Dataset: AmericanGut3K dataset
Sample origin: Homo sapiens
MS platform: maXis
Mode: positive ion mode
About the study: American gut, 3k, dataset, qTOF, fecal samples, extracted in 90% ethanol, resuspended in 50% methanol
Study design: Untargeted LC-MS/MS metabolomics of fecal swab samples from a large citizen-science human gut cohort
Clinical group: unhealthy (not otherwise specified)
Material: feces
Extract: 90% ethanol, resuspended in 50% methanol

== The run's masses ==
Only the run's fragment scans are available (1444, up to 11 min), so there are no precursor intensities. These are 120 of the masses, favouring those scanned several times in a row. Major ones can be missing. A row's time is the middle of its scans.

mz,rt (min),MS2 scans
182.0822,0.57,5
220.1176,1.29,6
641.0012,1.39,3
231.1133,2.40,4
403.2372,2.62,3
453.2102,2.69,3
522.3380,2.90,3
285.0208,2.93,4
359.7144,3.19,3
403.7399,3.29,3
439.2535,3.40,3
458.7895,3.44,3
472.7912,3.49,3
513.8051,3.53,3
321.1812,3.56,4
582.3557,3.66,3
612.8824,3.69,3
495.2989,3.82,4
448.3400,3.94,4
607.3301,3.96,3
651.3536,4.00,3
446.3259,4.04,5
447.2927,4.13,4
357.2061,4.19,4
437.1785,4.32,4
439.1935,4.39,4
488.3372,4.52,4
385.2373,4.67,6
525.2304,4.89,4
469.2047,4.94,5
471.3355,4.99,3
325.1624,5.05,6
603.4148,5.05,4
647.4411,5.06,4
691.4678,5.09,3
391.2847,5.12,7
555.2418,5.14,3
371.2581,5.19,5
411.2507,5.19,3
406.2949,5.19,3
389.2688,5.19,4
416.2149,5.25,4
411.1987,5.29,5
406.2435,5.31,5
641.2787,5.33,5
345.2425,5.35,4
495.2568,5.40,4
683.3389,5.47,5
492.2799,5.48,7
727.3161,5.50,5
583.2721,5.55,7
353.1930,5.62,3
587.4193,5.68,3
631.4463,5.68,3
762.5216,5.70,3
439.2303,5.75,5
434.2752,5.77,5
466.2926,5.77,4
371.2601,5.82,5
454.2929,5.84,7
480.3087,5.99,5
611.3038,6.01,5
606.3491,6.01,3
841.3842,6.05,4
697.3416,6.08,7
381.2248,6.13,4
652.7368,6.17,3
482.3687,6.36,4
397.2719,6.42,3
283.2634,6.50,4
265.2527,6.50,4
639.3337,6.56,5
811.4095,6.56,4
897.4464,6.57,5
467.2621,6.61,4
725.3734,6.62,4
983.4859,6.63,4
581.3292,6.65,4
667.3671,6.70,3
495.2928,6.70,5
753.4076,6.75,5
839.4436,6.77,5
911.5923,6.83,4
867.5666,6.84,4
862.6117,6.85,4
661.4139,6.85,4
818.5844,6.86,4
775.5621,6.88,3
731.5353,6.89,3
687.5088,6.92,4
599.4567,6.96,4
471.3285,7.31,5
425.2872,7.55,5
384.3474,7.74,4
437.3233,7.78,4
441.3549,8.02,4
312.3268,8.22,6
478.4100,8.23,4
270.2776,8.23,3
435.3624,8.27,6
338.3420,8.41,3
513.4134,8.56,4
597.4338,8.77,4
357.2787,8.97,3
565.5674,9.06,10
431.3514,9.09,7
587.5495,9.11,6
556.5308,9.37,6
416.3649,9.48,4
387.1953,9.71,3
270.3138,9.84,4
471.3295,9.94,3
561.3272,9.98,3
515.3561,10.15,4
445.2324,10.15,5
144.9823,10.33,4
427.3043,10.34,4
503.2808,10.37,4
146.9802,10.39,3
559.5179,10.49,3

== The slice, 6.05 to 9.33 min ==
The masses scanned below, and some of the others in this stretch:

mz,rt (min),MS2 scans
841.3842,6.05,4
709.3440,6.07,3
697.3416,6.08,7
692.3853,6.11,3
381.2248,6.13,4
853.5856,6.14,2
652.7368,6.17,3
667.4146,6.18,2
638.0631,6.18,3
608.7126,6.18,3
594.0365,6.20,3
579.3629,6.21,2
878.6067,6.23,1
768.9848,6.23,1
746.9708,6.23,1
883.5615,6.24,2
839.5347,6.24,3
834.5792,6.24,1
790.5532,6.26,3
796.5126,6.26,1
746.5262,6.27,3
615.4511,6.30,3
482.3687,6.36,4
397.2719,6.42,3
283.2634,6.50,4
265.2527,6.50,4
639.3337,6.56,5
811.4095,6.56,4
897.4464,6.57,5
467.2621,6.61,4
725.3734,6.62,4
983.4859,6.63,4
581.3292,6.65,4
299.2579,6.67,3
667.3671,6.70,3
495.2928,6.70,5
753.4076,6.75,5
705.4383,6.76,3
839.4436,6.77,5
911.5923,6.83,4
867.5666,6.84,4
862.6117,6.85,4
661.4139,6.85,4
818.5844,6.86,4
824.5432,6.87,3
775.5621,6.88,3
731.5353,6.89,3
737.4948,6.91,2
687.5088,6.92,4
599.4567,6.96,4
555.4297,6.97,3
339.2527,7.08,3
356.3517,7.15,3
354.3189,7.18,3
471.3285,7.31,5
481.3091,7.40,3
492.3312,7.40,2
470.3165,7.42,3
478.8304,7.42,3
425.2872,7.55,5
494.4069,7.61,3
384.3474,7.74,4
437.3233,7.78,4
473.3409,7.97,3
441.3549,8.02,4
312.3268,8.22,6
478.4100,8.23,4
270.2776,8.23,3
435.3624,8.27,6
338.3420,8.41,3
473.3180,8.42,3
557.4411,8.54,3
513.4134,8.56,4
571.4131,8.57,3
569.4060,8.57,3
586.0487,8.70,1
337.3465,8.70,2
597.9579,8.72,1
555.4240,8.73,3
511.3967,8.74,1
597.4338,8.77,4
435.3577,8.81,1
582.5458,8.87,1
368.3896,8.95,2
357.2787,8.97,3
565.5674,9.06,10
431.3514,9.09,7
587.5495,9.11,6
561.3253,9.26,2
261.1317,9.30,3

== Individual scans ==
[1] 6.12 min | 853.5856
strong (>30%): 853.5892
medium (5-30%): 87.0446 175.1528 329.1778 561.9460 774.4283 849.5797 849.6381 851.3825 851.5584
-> Best ion formula, uncertain: C42H86NaO15+. Another ion of the same compound would help confirm this.

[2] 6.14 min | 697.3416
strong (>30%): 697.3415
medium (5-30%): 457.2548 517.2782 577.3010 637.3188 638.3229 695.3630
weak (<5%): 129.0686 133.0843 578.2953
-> Best ion formula, uncertain: C33H54NaO14+. This scan alone may not settle the call.
Fragment ions: 129.0686 C10H9+; 457.2548 C25H38NaO6+; 517.2782 C27H42NaO8+; 577.3010 C31H45O10+; 578.2953 C27H46O13+•; 637.3188 C31H50NaO12+; 697.3415 precursor

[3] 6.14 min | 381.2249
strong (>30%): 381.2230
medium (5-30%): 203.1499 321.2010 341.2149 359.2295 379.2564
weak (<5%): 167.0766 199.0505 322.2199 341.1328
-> Best ion formula, uncertain: C19H34NaO6+. This scan alone may not settle the call.

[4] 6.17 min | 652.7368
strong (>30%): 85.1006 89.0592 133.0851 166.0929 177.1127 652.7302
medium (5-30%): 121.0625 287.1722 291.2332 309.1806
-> By mass alone: 89.0592 C4H9O2+, 85.1006 C6H13+. Often a marker: 89.0592 (polyethylene glycol unit); isomers are possible. Formula: undetermined. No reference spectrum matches.

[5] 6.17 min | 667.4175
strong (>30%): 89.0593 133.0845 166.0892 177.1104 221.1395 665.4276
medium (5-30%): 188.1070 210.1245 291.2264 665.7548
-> By mass alone: 89.0593 C4H9O2+. Often a marker: 89.0593 (polyethylene glycol unit); isomers are possible. Formula: undetermined. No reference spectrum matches.

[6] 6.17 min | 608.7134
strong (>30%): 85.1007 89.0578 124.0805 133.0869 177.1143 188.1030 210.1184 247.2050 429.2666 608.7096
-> By mass alone: 85.1007 C6H13+. Formula: undetermined. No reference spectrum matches.

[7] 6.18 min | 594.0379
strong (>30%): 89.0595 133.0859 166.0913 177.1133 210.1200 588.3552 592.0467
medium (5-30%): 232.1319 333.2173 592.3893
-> By mass alone: 133.0859 C6H13O3+, 89.0595 C4H9O2+. Often a marker: 133.0859 (polyethylene glycol unit), 89.0595 (polyethylene glycol unit); isomers are possible. Formula: undetermined. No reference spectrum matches.

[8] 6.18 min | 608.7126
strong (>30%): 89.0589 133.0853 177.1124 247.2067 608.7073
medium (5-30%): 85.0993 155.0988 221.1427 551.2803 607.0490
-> By mass alone: 89.0589 C4H9O2+. Often a marker: 89.0589 (polyethylene glycol unit); isomers are possible. Formula: undetermined. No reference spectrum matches.

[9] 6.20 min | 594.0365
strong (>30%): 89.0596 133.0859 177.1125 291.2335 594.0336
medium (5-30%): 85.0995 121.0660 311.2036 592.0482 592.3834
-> By mass alone: 133.0859 C6H13O3+, 89.0596 C4H9O2+. Often a marker: 133.0859 (polyethylene glycol unit), 89.0596 (polyethylene glycol unit); isomers are possible. Formula: undetermined. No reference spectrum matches.

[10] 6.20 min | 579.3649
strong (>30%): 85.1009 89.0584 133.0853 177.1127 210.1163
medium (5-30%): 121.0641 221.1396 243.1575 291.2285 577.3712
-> By mass alone: 85.1009 C6H13+. Formula: undetermined. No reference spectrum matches.

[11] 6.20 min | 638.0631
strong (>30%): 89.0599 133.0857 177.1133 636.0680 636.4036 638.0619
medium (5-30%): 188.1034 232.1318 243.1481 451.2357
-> By mass alone: 89.0599 C4H9O2+. Often a marker: 89.0599 (polyethylene glycol unit); isomers are possible. Formula: undetermined. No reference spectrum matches.

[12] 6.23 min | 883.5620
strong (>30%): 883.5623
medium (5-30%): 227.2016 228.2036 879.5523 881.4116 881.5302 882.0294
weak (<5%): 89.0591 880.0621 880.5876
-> The ion is C42H84NaO17+. Another ion of the same compound would help confirm this.

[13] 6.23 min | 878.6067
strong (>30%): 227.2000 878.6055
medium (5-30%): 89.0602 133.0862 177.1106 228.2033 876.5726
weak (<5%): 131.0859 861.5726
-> Likely CCCCCCCCCCCC(=O)OCCOCCOCCOCCOCCOCCOCCOCCOCCOCCOCCOCCOCCOCCOCCO or a close isomer (C42H84O17, [M+NH4]+).
Fragment ions: 89.0602 C4H9O2+; 131.0859 C10H11+; 133.0862 C6H13O3+; 227.2000 C14H27O2+; 861.5726 C42H85O17+; 878.6055 precursor

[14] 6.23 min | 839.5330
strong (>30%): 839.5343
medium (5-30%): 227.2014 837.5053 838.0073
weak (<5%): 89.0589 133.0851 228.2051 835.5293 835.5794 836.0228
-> Best ion formula, uncertain: C40H80NaO16+.

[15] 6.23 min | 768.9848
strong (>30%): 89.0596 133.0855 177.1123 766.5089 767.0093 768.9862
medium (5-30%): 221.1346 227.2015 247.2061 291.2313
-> By mass alone: 89.0596 C4H9O2+. Often a marker: 89.0596 (polyethylene glycol unit); isomers are possible. Formula: undetermined. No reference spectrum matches.

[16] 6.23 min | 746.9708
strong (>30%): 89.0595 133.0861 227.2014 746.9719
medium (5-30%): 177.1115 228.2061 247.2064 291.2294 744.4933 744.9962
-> By mass alone: 133.0861 C6H13O3+, 89.0595 C4H9O2+. Often a marker: 133.0861 (polyethylene glycol unit), 89.0595 (polyethylene glycol unit); isomers are possible. Formula: undetermined. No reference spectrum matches.

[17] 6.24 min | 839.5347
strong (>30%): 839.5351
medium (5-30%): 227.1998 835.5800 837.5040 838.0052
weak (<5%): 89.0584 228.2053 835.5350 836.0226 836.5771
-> Best ion formula, uncertain: C40H80NaO16+.

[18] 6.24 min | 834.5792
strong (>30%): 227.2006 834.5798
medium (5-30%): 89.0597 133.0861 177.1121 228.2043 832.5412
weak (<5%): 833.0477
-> Likely CCCCCCCCCCCC(=O)OCCOCCOCCOCCOCCOCCOCCOCCOCCOCCOCCOCCOCCOCCO or a close isomer (C40H80O16, [M+NH4]+).
Fragment ions: 89.0597 C4H9O2+; 133.0861 C6H13O3+; 177.1121 C8H17O4+; 227.2006 C14H27O2+; 834.5798 precursor

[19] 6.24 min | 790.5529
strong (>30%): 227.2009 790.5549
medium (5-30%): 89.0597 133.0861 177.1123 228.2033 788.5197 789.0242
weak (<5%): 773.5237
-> Likely CCCCCCCCCCCC(=O)OCCOCCOCCOCCOCCOCCOCCOCCOCCOCCOCCOCCOCCO or a close isomer (C38H76O15, [M+NH4]+).
Fragment ions: 89.0597 C4H9O2+; 133.0861 C6H13O3+; 177.1123 C8H17O4+; 227.2009 C14H27O2+; 773.5237 C38H77O15+; 790.5549 precursor

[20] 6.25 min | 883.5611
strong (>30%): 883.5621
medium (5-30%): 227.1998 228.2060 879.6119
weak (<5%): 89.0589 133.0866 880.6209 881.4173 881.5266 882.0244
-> Appears at about the same time as scan 13, and together they fit one molecule, C42H84O17, as [M+NH4]+ there and [M+Na]+ here. [M+Na]+ of C42H84O17; a weak lead is CCCCCCCCCCCC(=O)OCCOCCOCCOCCOCCOCCOCCOCCOCCOCCOCCOCCOCCOCCOCCO or something close to it.

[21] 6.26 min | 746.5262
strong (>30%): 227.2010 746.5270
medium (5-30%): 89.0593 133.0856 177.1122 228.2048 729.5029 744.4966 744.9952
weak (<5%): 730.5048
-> Likely CCCCCCCCCCCC(=O)OCCOCCOCCOCCOCCOCCOCCOCCOCCOCCOCCOCCO or a close isomer (C36H72O14, [M+NH4]+). Likely class: Fatty Acyls.
Fragment ions: 89.0593 C4H9O2+; 133.0856 C6H13O3+; 177.1122 C8H17O4+; 227.2010 C14H27O2+; 746.5270 precursor

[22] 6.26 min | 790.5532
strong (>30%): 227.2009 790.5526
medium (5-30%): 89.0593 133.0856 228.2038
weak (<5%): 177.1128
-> Likely CCCCCCCCCCCC(=O)OCCOCCOCCOCCOCCOCCOCCOCCOCCOCCOCCOCCOCCO or a close isomer (C38H76O15, [M+NH4]+).
Fragment ions: 89.0593 C4H9O2+; 133.0856 C6H13O3+; 177.1128 C8H17O4+; 227.2009 C14H27O2+; 790.5526 precursor

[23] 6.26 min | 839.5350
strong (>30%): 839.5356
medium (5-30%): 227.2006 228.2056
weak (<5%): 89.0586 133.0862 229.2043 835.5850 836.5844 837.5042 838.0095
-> Appears at about the same time as scan 18, and together they fit one molecule, C40H80O16, as [M+NH4]+ there and [M+Na]+ here. [M+Na]+ of C40H80O16; a weak lead is CCCCCCCCCCCC(=O)OCCOCCOCCOCCOCCOCCOCCOCCOCCOCCOCCOCCOCCOCCO or something close to it.

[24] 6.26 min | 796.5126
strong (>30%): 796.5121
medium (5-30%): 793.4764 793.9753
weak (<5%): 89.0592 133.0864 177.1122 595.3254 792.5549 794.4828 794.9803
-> By mass alone: 133.0864 C6H13O3+, 89.0592 C4H9O2+. Often a marker: 133.0864 (polyethylene glycol unit), 89.0592 (polyethylene glycol unit); isomers are possible. Formula: undetermined. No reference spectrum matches.

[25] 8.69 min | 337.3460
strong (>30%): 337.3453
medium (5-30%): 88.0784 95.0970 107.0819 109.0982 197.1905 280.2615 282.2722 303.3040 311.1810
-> Best ion formula, uncertain: C23H45O+. This scan alone may not settle the call.

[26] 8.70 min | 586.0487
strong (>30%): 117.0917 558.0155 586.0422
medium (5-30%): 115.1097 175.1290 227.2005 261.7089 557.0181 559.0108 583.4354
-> Precursor loses C2H4 to 558.0155. By mass alone: 117.0917 C6H13O2+. Formula: undetermined. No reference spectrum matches.

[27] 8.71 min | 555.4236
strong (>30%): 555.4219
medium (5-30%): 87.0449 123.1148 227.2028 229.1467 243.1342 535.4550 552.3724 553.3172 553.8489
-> The ion is C30H60NaO7+. This scan alone may not settle the call.

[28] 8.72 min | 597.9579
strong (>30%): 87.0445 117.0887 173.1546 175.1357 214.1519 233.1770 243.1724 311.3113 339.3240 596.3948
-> By mass alone: 87.0445 C4H7O2+. Formula: undetermined. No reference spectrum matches.

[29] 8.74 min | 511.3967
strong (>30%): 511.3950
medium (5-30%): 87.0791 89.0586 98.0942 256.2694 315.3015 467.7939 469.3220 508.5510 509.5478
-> Best ion formula, uncertain: C28H56NaO6+. This scan alone may not settle the call.

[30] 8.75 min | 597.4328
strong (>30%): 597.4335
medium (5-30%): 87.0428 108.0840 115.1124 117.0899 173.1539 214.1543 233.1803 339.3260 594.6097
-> Best ion formula, uncertain: C32H62NaO8+. Another ion of the same compound would help confirm this.

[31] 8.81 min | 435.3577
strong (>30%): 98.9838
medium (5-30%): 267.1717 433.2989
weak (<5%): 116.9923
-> Tentatively Tris(2-ethylhexyl)phosphate, CCCCC(CC)COP(=O)(OCC(CC)CCCC)OCC(CC)CCCC (C24H51O4P, [M+H]+). This scan alone may not settle the call.
Chance of each structure for C24H51O4P [M+H]+: Tris(2-ethylhexyl)phosphate, CCCCC(CC)COP(=O)(OCC(CC)CCCC)OCC(CC)CCCC: 0.62; dodecyl dihexyl phosphate, CCCCCCCCCCCCOP(=O)(OCCCCCC)OCCCCCC: 0.07; trioctyl phosphate, CCCCCCCCOP(=O)(OCCCCCCCC)OCCCCCCCC: 0.05; didodecyl hydrogen phosphate, CCCCCCCCCCCCOP(=O)(O)OCCCCCCCCCCCC: 0.03; none of these: 0.23
Fragment ions: 98.9838 H4O4P+; 267.1717 C12H28O4P+

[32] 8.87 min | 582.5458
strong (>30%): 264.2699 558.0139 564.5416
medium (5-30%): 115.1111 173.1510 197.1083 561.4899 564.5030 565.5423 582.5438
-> The ion is C36H72NO4+.

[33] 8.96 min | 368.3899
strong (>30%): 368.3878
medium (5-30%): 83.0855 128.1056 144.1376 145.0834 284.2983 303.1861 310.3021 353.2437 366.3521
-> Best ion formula, uncertain: C24H50NO+. This scan alone may not settle the call.

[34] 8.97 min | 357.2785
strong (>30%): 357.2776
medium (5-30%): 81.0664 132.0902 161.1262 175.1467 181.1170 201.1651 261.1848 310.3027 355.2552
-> Best ion formula, uncertain: C24H37O2+.

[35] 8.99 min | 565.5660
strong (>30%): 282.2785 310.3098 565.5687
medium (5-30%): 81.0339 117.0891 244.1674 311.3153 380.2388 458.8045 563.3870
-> Best ion formula, uncertain: C36H73N2O2+.
Chance of each structure for C36H72N2O2 [M+H]+: N-[2-(hexadecanoylamino)ethyl]octadecanamide, CCCCCCCCCCCCCCCCCC(=O)NCCNC(=O)CCCCCCCCCCCCCCC: 0.20; N-[4-(hexadecanoylamino)butyl]hexadecanamide, CCCCCCCCCCCCCCCC(=O)NCCCCNC(=O)CCCCCCCCCCCCCCC: 0.12; none of these: 0.68
Fragment ions: 81.0339 C5H5O+; 282.2785 C18H36NO+; 310.3098 C20H40NO+; 565.5687 precursor

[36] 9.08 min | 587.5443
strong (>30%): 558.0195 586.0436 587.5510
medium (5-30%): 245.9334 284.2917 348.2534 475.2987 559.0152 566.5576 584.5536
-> Best ion formula, uncertain: C35H72NO5+. The selected precursor is its M+1 isotope peak.

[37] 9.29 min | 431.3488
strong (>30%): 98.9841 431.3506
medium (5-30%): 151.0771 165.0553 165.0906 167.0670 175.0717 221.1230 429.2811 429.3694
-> Best ion formula, uncertain: C28H47O3+. This scan alone may not settle the call. Much of the strong signal is not assigned to this ion.

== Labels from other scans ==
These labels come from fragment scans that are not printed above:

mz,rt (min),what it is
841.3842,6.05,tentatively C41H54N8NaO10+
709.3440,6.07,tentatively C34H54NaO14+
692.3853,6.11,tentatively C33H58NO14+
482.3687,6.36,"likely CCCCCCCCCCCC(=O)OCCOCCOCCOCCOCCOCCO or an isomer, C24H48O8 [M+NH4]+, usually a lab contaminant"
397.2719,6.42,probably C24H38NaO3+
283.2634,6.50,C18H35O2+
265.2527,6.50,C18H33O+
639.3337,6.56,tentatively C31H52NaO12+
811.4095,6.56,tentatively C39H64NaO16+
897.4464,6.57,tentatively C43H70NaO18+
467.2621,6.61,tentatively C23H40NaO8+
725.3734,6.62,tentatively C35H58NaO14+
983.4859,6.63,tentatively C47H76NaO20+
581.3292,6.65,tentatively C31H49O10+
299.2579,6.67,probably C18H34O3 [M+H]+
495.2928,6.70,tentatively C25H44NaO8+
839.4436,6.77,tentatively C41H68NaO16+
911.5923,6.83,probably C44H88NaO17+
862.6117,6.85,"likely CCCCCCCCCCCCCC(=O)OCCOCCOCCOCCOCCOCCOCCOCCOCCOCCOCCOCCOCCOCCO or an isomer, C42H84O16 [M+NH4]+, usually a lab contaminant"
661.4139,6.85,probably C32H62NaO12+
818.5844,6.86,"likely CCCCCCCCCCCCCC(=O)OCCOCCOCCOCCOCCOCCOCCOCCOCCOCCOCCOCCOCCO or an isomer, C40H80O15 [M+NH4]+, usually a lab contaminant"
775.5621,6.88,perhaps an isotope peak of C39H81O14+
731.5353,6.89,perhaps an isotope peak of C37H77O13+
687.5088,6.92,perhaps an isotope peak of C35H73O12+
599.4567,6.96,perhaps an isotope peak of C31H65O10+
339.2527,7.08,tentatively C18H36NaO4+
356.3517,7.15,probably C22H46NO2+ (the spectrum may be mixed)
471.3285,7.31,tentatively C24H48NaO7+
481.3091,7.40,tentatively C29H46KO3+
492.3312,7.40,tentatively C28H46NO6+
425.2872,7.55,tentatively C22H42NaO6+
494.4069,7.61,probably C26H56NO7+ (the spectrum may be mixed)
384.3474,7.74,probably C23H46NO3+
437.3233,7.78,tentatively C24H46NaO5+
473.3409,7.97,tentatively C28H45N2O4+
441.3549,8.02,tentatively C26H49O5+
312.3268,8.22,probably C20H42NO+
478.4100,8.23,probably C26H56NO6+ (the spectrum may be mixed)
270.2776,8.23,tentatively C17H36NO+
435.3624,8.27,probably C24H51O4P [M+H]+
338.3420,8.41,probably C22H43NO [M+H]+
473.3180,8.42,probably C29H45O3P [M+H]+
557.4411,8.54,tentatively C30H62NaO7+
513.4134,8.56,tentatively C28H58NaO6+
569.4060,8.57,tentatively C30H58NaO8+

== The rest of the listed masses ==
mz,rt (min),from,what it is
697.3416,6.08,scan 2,tentatively C33H54NaO14+
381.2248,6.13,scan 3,tentatively C19H34NaO6+
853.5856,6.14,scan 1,tentatively C42H86NaO15+
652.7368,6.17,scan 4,unknown
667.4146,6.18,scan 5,unknown
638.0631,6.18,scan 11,unknown
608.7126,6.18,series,"probably a PEG-type polymer or detergent, in a series 44.026 Da apart in neutral mass"
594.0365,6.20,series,"probably a PEG-type polymer or detergent, in a series 44.026 Da apart in neutral mass"
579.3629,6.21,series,"probably a PEG-type polymer or detergent, in a series 44.026 Da apart in neutral mass"
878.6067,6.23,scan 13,"likely CCCCCCCCCCCC(=O)OCCOCCOCCOCCOCCOCCOCCOCCOCCOCCOCCOCCOCCOCCOCCO or an isomer, C42H84O17 [M+NH4]+, usually a lab contaminant"
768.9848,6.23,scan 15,unknown
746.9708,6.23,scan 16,unknown
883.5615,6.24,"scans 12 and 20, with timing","probably [M+Na]+ of the molecule that gives 878.6067 (C42H84O17), usually a lab contaminant"
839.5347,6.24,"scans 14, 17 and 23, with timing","probably [M+Na]+ of the molecule that gives 834.5792 (C40H80O16), usually a lab contaminant"
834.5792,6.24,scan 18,"likely CCCCCCCCCCCC(=O)OCCOCCOCCOCCOCCOCCOCCOCCOCCOCCOCCOCCOCCOCCO or an isomer, C40H80O16 [M+NH4]+, usually a lab contaminant"
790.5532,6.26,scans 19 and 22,"likely CCCCCCCCCCCC(=O)OCCOCCOCCOCCOCCOCCOCCOCCOCCOCCOCCOCCOCCO or an isomer, C38H76O15 [M+NH4]+, usually a lab contaminant"
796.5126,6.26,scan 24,unknown
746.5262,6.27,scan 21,"likely CCCCCCCCCCCC(=O)OCCOCCOCCOCCOCCOCCOCCOCCOCCOCCOCCOCCO or an isomer, C36H72O14 [M+NH4]+, usually a lab contaminant"
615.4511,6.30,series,"probably a PEG-type polymer or detergent, in a series 44.026 Da apart in neutral mass"
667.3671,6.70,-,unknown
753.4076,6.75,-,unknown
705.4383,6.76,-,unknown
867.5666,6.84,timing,"probably [M+Na]+ of the molecule that gives 862.6117 (C42H84O16), usually a lab contaminant"
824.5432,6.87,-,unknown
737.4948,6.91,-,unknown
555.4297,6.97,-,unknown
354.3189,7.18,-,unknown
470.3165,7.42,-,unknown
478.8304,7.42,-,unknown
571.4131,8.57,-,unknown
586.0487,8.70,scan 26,unknown
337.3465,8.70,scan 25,tentatively C23H45O+
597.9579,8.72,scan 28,unknown
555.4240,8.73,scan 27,probably C30H60NaO7+
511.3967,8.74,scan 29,tentatively C28H56NaO6+
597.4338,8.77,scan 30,tentatively C32H62NaO8+
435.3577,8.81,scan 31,"tentatively Tris(2-ethylhexyl)phosphate, C24H51O4P [M+H]+, usually a lab contaminant"
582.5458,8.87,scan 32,probably C36H72NO4+
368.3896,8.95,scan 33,tentatively C24H50NO+
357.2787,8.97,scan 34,tentatively C24H37O2+
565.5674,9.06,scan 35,tentatively C36H73N2O2+
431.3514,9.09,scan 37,tentatively C28H47O3+ (the spectrum may be mixed)
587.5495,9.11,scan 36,perhaps an isotope peak of C35H72NO5+
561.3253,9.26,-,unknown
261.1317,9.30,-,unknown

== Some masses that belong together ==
- At 6.23 min, 2 masses probably come from one molecule, likely CCCCCCCCCCCC(=O)OCCOCCOCCOCCOCCOCCOCCOCCOCCOCCOCCOCCOCCOCCOCCO or an isomer (C42H84O17), usually a lab contaminant: 878.6067 [M+NH4]+ and 883.5615 [M+Na]+.
- At 6.24 min, 2 masses probably come from one molecule, likely CCCCCCCCCCCC(=O)OCCOCCOCCOCCOCCOCCOCCOCCOCCOCCOCCOCCOCCOCCO or an isomer (C40H80O16), usually a lab contaminant: 834.5792 [M+NH4]+ and 839.5347 [M+Na]+.
- At 6.85 min, 2 masses probably come from one molecule, likely CCCCCCCCCCCCCC(=O)OCCOCCOCCOCCOCCOCCOCCOCCOCCOCCOCCOCCOCCOCCO or an isomer (C42H84O16), usually a lab contaminant: 862.6117 [M+NH4]+ and 867.5666 [M+Na]+.